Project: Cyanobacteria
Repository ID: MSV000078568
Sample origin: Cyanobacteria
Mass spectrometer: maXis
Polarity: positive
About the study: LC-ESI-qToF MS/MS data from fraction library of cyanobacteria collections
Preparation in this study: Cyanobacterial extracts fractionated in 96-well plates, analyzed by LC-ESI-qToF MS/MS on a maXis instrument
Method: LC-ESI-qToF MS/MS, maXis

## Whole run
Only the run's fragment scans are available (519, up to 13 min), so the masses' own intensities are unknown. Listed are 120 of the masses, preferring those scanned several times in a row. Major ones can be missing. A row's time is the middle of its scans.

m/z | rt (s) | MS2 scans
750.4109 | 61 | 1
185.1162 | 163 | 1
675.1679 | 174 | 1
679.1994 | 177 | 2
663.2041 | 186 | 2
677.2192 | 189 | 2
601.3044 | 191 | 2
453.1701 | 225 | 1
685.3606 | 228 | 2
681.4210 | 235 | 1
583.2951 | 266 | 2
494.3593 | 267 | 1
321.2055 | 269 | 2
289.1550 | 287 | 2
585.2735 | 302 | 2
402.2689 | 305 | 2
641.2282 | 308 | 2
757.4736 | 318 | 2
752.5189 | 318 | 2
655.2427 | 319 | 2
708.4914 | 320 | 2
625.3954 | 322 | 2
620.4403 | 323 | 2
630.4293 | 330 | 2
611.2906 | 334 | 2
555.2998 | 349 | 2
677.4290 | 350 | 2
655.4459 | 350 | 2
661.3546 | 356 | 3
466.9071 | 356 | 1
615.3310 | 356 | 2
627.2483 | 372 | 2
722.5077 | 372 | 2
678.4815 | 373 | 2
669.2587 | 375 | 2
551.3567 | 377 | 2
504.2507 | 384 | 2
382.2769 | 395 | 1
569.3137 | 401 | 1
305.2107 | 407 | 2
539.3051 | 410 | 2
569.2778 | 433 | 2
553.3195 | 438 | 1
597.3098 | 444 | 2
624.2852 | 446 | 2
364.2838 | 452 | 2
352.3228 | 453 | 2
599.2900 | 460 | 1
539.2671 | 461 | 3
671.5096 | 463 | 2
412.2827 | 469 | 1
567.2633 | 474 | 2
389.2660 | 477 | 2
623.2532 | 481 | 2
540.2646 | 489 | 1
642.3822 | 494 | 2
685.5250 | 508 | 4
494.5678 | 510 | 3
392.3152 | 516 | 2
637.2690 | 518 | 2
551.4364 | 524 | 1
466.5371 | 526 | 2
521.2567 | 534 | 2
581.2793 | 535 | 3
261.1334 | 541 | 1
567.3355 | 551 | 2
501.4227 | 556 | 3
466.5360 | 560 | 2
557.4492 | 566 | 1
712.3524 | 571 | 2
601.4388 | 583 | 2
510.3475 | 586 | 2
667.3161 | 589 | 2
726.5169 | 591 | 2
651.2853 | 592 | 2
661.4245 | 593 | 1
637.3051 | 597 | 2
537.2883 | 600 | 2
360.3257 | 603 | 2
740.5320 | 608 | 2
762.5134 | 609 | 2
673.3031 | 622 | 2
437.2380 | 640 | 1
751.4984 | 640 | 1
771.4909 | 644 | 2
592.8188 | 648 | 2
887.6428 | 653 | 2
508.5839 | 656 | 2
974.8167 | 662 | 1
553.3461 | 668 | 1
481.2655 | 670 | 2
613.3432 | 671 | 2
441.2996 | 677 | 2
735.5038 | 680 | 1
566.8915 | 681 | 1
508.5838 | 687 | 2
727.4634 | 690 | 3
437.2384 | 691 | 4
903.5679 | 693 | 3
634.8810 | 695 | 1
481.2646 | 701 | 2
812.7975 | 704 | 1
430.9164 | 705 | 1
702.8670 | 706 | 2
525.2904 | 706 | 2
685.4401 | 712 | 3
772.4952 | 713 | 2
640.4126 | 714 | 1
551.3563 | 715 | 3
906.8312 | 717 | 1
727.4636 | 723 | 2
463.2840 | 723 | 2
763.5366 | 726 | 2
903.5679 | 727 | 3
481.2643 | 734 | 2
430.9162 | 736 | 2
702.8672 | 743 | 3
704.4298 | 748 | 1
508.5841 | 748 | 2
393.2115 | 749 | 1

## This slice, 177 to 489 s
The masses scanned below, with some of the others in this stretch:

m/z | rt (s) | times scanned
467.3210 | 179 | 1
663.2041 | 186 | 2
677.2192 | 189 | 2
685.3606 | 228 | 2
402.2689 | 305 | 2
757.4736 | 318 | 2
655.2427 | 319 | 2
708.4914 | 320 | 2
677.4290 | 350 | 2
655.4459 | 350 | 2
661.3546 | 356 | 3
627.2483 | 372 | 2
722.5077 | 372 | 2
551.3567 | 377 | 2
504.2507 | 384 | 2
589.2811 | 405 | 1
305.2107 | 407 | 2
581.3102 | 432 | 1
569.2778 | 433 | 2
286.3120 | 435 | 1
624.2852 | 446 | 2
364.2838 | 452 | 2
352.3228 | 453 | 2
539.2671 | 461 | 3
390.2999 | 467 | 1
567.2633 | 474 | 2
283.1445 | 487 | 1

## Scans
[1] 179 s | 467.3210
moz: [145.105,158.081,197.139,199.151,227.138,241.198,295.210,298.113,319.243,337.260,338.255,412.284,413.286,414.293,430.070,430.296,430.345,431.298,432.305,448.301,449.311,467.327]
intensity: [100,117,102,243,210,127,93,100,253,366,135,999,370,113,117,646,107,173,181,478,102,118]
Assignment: Tentative composition C26H44NO6+. The selected precursor is its M+1 isotope peak.

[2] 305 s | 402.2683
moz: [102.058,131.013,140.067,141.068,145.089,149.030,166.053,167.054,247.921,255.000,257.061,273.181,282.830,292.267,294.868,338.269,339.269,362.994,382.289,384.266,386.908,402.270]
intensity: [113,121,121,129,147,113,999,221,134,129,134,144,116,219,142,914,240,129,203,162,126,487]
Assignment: Tentative composition C21H40NO4S+.

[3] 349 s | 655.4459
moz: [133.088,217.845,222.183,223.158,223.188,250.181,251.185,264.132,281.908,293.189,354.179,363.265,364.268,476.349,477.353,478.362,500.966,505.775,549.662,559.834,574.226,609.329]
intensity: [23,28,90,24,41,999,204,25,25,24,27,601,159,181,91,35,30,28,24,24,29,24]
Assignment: Ion C37H59N4O6+, likely [M+H]+ of C37H58N4O6; structure open.
Fragment ions: 250.181 = C15H24NO2+
Structure candidates for C37H58N4O6 [M+H]+, most likely first: 0.20 C#CCCCCC(C)C(=O)N(C)C(C(=O)N(C)C(C(=O)N(C)C(C(=O)N(C)C(Cc1ccccc1)C(=O)O)C(C)C)C(C)C)C(C)C (in silico) | 0.80 something else

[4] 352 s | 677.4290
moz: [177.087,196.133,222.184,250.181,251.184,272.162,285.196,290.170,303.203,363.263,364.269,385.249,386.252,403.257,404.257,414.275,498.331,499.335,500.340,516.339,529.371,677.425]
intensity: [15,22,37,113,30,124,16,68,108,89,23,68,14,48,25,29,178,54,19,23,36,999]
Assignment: Appears at about the same time as scan 3, and together they fit one molecule, C37H58N4O6, as [M+H]+ there and [M+Na]+ here. The ion is then C37H58N4NaO6+.
Fragment ions: 196.133 = C11H18NO2+ | 250.181 = C15H24NO2+ | 677.425 = C37H58N4NaO6+ (precursor)

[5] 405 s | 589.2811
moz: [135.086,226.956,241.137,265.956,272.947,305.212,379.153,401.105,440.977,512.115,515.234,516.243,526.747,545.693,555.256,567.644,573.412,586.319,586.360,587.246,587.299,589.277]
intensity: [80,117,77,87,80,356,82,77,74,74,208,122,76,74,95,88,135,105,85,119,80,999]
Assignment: Composition C34H38N4NaO4+; not identified further. Another ion of the same compound would help confirm this.

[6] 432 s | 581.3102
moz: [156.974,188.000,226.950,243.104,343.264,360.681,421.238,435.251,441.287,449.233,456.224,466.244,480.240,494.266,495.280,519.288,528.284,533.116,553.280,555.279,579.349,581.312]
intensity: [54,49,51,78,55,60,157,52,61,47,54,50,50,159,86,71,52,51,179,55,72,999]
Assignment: Ion C35H41N4O4+, likely [M+H]+ of C35H40N4O4; structure open. This scan alone may not settle the call.
Fragment ions: 343.264 = C23H35O2+ | 449.233 = C29H29N4O+ | 456.224 = C28H30N3O3+ | 466.244 = C30H32N3O2+ | 480.240 = C34H30N3+ | 494.266 = C33H36NO3+ | 495.280 = C31H35N4O2+ | 528.284 = C32H38N3O4+ | 553.280 = C33H37N4O4+ | 581.312 = C35H41N4O4+ (precursor)

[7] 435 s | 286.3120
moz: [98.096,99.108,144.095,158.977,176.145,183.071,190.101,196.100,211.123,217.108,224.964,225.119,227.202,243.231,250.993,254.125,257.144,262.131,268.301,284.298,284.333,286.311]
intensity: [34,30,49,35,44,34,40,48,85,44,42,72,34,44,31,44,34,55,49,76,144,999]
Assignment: Tentative composition C18H40NO+. This scan alone may not settle the call.

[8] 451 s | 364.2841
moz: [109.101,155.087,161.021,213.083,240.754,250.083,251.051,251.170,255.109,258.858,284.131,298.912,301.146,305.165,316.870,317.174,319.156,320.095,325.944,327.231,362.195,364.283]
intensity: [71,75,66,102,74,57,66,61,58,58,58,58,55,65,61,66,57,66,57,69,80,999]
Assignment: Tentative composition C22H38NO3+. Another ion of the same compound would help confirm this.

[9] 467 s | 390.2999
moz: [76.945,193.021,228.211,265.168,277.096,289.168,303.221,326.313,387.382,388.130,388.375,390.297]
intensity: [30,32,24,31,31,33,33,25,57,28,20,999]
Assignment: Composition C22H41NNaO3+; not identified further. Another ion of the same compound would help confirm this.

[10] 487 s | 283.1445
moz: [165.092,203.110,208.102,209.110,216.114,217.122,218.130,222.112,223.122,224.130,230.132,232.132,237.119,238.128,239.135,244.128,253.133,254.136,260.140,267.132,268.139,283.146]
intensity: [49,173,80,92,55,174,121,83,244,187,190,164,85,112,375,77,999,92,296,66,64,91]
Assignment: Tentative composition C17H19N2O2+.
Fragment ions: 165.092 = C10H13O2+ | 217.122 = C14H17O2+ | 223.122 = C15H15N2+ | 253.133 = C16H17N2O+ | 283.146 = C17H19N2O2+ (precursor)

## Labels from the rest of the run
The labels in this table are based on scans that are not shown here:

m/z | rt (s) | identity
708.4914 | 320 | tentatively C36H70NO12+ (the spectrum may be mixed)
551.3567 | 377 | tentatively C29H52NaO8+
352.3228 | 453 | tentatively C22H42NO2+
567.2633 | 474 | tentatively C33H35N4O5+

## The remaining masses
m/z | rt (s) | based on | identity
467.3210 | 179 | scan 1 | perhaps an isotope peak of C26H44NO6+
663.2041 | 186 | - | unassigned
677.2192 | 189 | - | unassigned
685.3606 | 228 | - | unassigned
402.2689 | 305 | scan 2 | tentatively C21H40NO4S+
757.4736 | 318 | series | likely an ethoxylated polymer, in a series 44.026 Da apart in neutral mass
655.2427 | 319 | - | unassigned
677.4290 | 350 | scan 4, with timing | probably [M+Na]+ of the molecule that gives 655.4459 (C37H58N4O6)
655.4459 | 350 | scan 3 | probably C37H58N4O6 [M+H]+
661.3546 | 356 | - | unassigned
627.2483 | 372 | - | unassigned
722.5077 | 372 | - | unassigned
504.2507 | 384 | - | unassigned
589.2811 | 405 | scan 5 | probably C34H38N4NaO4+
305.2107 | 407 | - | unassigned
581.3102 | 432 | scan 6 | probably C35H40N4O4 [M+H]+
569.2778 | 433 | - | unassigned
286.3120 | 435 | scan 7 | tentatively C18H40NO+
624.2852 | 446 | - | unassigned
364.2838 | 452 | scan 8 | tentatively C22H38NO3+
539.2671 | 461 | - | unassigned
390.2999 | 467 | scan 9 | probably C22H41NNaO3+
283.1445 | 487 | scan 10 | tentatively C17H19N2O2+

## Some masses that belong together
- At 350 s, 2 masses probably come from one molecule, C37H58N4O6: 655.4459 [M+H]+ and 677.4290 [M+Na]+.